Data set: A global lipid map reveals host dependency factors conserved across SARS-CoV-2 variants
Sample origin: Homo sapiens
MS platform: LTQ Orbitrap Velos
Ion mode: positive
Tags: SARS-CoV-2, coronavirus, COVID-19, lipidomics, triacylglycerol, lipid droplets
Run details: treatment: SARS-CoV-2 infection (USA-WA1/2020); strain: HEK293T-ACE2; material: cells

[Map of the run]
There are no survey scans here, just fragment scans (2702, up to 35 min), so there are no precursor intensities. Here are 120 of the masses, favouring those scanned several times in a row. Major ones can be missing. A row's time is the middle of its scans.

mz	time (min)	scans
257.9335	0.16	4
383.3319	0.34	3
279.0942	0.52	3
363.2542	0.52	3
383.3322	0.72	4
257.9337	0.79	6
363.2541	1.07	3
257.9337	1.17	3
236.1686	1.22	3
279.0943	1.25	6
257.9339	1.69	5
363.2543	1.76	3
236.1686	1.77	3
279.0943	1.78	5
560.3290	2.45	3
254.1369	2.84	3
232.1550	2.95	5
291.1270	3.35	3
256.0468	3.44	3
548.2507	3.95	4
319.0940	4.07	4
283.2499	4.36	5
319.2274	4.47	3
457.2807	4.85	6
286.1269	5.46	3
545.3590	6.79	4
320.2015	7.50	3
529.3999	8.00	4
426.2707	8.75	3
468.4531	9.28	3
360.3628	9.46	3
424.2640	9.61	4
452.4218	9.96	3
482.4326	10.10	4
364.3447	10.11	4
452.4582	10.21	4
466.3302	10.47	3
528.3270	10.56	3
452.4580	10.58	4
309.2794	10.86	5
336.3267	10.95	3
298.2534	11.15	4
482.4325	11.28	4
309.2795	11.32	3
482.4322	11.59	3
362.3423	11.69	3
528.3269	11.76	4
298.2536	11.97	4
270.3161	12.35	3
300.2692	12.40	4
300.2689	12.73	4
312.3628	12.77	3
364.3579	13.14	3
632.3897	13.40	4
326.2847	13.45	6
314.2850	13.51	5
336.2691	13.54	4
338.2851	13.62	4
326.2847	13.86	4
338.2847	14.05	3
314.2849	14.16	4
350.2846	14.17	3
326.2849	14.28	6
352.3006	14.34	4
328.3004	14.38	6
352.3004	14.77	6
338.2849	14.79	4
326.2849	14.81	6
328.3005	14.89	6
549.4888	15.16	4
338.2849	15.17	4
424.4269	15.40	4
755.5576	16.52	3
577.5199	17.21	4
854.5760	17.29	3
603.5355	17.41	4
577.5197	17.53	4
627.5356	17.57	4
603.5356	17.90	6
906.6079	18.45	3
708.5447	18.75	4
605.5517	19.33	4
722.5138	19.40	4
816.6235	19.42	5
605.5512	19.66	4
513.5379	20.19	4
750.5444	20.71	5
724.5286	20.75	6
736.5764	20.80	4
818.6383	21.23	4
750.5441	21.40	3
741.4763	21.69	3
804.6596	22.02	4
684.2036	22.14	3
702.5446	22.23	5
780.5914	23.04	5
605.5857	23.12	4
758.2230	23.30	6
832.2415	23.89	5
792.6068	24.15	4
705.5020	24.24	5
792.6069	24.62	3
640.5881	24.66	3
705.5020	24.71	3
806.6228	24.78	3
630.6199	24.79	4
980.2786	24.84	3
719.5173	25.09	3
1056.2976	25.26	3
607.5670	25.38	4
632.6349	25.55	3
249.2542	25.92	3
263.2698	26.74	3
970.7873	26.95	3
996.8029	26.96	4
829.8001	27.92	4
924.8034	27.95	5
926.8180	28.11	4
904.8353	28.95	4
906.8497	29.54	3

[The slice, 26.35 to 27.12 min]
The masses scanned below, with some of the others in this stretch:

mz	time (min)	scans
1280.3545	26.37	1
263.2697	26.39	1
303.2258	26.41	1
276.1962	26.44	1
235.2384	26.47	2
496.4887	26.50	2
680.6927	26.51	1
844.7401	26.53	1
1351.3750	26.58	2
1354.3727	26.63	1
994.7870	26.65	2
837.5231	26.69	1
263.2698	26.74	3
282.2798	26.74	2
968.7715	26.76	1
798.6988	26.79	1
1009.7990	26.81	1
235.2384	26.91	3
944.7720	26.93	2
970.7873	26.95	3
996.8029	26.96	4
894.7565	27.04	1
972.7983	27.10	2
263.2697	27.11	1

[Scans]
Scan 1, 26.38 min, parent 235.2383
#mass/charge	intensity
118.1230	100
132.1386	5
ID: Best ion formula, uncertain: C12H31N2O2+.
Peaks: 132.1386 = C7H18NO+ | 118.1230 = C6H16NO+

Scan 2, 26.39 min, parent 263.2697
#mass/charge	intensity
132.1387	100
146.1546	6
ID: Best ion formula, uncertain: C14H35N2O2+.
Peaks: 146.1546 = C8H20NO+ | 132.1387 = C7H18NO+

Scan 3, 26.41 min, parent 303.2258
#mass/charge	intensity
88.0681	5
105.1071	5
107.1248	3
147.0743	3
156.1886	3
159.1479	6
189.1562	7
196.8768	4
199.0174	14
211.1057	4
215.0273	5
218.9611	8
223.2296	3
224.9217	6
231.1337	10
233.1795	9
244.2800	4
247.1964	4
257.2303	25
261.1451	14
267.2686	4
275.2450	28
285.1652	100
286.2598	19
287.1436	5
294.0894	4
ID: Best ion formula, uncertain: C13H32N2NaO4+. Another ion of the same compound would help confirm this. Some main peaks are unassigned, so the spectrum may be mixed.

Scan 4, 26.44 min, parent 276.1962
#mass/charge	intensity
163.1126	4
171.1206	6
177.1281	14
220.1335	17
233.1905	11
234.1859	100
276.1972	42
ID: The ion is C17H26NO2+.
Peaks: 276.1972 = C17H26NO2+ precursor | 234.1859 = C15H24NO+ (loss of C2H2O) | 233.1905 = C16H25O+ (loss of HNCO) | 220.1335 = C13H18NO2+ (loss of C4H8) | 177.1281 = C12H17O+ (loss of C5H9NO)

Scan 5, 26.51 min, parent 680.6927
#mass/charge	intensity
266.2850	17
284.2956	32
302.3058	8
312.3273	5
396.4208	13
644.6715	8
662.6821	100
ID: Probably Cer 44:0;O2, C44H89NO3, as [M+H]+.
Peaks: 662.6821 = C44H88NO2+ (loss of H2O) | 644.6715 = C44H86NO+ (loss of 2 H2O) | 396.4208 = C26H54NO+ | 312.3273 = C20H42NO+ | 302.3058 = C18H40NO2+ | 284.2956 = C18H38NO+ | 266.2850 = C18H36N+

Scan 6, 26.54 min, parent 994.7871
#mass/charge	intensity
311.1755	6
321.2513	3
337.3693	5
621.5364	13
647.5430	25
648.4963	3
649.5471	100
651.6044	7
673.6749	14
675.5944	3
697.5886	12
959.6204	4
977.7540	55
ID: Best ion formula, uncertain: C65H104NO6+. Class: Glycerolipids.
Peaks: 649.5471 = C43H71NO3+• | 647.5430 = C44H71O3+ | 621.5364 = C38H71NO5+•

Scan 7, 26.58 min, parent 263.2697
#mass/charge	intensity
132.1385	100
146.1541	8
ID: Best ion formula, uncertain: C14H35N2O2+.
Peaks: 146.1541 = C8H20NO+ | 132.1385 = C7H18NO+

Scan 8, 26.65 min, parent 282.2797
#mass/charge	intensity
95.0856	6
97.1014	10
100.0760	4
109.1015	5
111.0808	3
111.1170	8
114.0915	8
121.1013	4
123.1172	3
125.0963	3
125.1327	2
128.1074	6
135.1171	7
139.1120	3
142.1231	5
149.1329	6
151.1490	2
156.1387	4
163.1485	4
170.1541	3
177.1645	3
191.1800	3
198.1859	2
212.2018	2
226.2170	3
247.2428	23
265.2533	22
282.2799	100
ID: Lipid FA 18:1 amide (C18H35NO, [M+H]+), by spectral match. Class: fatty acid amide.
Peaks: 282.2799 = C18H36NO+ precursor | 265.2533 = C18H33O+ (loss of NH3) | 247.2428 = C18H31+ (loss of H2O + NH3) | 226.2170 = C14H28NO+ (loss of C4H8) | 212.2018 = C13H26NO+ (loss of C5H10) | 198.1859 = C12H24NO+ (loss of C6H12) | 170.1541 = C10H20NO+ | 156.1387 = C9H18NO+ | 151.1490 = C11H19+ | 149.1329 = C11H17+ | 142.1231 = C8H16NO+ | 139.1120 = C9H15O+ | 135.1171 = C10H15+ | 128.1074 = C7H14NO+ | 125.1327 = C9H17+ | 125.0963 = C8H13O+ | 123.1172 = C9H15+ | 121.1013 = C9H13+ | 114.0915 = C6H12NO+ | 111.1170 = C8H15+ | 111.0808 = C7H11O+ | 109.1015 = C8H13+ | 100.0760 = C5H10NO+ | 97.1014 = C7H13+ | 95.0856 = C7H11+

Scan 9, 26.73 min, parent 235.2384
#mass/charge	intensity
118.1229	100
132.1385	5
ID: Best ion formula, uncertain: C12H31N2O2+.
Peaks: 132.1385 = C7H18NO+ | 118.1229 = C6H16NO+

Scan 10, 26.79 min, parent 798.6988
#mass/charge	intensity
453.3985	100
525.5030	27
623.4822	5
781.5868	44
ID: Best ion formula, uncertain: C51H92NO5+.
Peaks: 525.5030 = C37H65O+ | 453.3985 = C31H51NO+•

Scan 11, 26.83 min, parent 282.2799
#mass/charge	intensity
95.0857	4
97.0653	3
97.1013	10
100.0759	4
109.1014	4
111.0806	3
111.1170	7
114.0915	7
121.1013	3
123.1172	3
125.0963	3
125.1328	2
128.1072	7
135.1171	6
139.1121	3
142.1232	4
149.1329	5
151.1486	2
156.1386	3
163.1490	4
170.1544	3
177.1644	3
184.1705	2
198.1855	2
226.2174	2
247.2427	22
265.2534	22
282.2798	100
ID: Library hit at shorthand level: FA 18:1 amide | C18H35NO | [M+H]+. Class: fatty acid amide.
Peaks: 282.2798 = C18H36NO+ precursor | 265.2534 = C18H33O+ (loss of NH3) | 247.2427 = C18H31+ (loss of H2O + NH3) | 226.2174 = C14H28NO+ (loss of C4H8) | 198.1855 = C12H24NO+ (loss of C6H12) | 184.1705 = C11H22NO+ (loss of C7H14) | 170.1544 = C10H20NO+ | 156.1386 = C9H18NO+ | 151.1486 = C11H19+ | 149.1329 = C11H17+ | 142.1232 = C8H16NO+ | 139.1121 = C9H15O+ | 135.1171 = C10H15+ | 128.1072 = C7H14NO+ | 125.1328 = C9H17+ | 125.0963 = C8H13O+ | 123.1172 = C9H15+ | 121.1013 = C9H13+ | 114.0915 = C6H12NO+ | 111.1170 = C8H15+ | 111.0806 = C7H11O+ | 109.1014 = C8H13+ | 100.0759 = C5H10NO+ | 97.1013 = C7H13+ | 97.0653 = C6H9O+ | 95.0857 = C7H11+

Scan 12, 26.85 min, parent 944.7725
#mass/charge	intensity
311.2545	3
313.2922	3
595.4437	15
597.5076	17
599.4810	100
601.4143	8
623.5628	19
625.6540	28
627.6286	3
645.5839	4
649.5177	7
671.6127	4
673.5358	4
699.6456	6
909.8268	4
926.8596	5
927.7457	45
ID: The ion is C61H102NO6+.

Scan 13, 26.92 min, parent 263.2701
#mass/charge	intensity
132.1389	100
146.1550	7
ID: Best ion formula, uncertain: C14H35N2O2+. This scan alone may not settle the call.
Peaks: 146.1550 = C8H20NO+ | 132.1389 = C7H18NO+

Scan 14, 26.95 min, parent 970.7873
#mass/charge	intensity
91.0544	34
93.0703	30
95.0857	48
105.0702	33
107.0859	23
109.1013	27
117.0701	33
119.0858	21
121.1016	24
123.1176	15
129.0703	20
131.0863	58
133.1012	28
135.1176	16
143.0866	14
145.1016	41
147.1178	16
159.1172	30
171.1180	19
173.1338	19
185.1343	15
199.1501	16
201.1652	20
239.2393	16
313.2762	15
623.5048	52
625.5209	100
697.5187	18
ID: triacylglycerol; TG 60:11; C63H100O6; [M+NH4]+. Only the total of carbons and double bonds is known.
Peaks: 697.5187 = C47H69O4+ | 625.5209 = C41H69O4+ | 623.5048 = C41H67O4+ | 313.2762 = C22H35N+• | 201.1652 = C15H21+ | 173.1338 = C13H17+ | 171.1180 = C13H15+ | 159.1172 = C12H15+ | 147.1178 = C11H15+ | 145.1016 = C11H13+ | 143.0866 = C11H11+ | 135.1176 = C10H15+ | 133.1012 = C10H13+ | 131.0863 = C10H11+ | 129.0703 = C10H9+ | 123.1176 = C9H15+ | 121.1016 = C9H13+ | 119.0858 = C9H11+ | 117.0701 = C9H9+ | 109.1013 = C8H13+ | 107.0859 = C8H11+ | 105.0702 = C8H9+ | 95.0857 = C7H11+ | 93.0703 = C7H9+ | 91.0544 = C7H7+

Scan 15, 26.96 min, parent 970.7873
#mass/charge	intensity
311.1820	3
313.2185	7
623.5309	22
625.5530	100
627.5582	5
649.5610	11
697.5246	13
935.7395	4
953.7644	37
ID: Best ion formula, uncertain: C63H104NO6+.

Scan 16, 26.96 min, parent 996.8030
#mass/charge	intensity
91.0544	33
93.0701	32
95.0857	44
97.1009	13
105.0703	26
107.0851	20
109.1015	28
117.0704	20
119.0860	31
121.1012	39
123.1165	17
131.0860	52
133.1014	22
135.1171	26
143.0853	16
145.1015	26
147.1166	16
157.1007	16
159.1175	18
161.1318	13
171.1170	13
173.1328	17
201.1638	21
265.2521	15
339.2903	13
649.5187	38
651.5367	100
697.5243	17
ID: [M+NH4]+ of TG 62:12, C65H102O6 (rule-based lipid annotation).
Peaks: 651.5367 = C43H71O4+ | 649.5187 = C43H69O4+ | 339.2903 = C21H39O3+ | 201.1638 = C15H21+ | 173.1328 = C13H17+ | 171.1170 = C13H15+ | 159.1175 = C12H15+ | 157.1007 = C12H13+ | 147.1166 = C11H15+ | 145.1015 = C11H13+ | 143.0853 = C11H11+ | 135.1171 = C10H15+ | 133.1014 = C10H13+ | 131.0860 = C10H11+ | 123.1165 = C9H15+ | 121.1012 = C9H13+ | 119.0860 = C9H11+ | 117.0704 = C9H9+ | 109.1015 = C8H13+ | 107.0851 = C8H11+ | 105.0703 = C8H9+ | 97.1009 = C7H13+ | 95.0857 = C7H11+ | 93.0701 = C7H9+ | 91.0544 = C7H7+

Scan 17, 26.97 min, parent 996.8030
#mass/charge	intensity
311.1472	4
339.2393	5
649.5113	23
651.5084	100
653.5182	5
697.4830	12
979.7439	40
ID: The ion is C65H106NO6+.

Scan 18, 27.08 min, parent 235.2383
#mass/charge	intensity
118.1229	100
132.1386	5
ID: Best ion formula, uncertain: C12H31N2O2+.
Peaks: 132.1386 = C7H18NO+ | 118.1229 = C6H16NO+

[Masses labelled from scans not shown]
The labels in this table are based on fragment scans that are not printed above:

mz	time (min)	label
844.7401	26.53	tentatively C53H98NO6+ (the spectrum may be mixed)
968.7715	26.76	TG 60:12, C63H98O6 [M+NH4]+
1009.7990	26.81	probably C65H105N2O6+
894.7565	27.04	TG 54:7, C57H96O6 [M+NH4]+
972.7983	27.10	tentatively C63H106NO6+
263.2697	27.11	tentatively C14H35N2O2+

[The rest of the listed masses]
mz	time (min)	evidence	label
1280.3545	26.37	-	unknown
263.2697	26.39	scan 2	tentatively C14H35N2O2+
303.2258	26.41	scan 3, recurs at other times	tentatively C13H32N2NaO4+ (the spectrum may be mixed) (perhaps background, or a peak's tail)
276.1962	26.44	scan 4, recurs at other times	C17H26NO2+ (perhaps background, or a peak's tail)
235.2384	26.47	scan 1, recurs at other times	tentatively C12H31N2O2+ (perhaps background, or a peak's tail)
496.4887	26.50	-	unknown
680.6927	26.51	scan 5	likely Cer 44:0;O2, C44H89NO3 [M+H]+
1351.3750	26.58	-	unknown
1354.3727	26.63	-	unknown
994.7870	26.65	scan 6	tentatively C65H104NO6+
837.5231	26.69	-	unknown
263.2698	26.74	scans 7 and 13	tentatively C14H35N2O2+
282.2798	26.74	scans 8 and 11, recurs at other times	putatively FA 18:1 amide, C18H35NO [M+H]+, usually a lab contaminant (perhaps background, or a peak's tail)
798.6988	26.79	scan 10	tentatively C51H92NO5+
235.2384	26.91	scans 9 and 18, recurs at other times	tentatively C12H31N2O2+ (perhaps background, or a peak's tail)
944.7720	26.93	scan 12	probably C61H102NO6+
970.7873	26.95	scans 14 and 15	TG 60:11, C63H100O6 [M+NH4]+
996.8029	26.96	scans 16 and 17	TG 62:12, C65H102O6 [M+NH4]+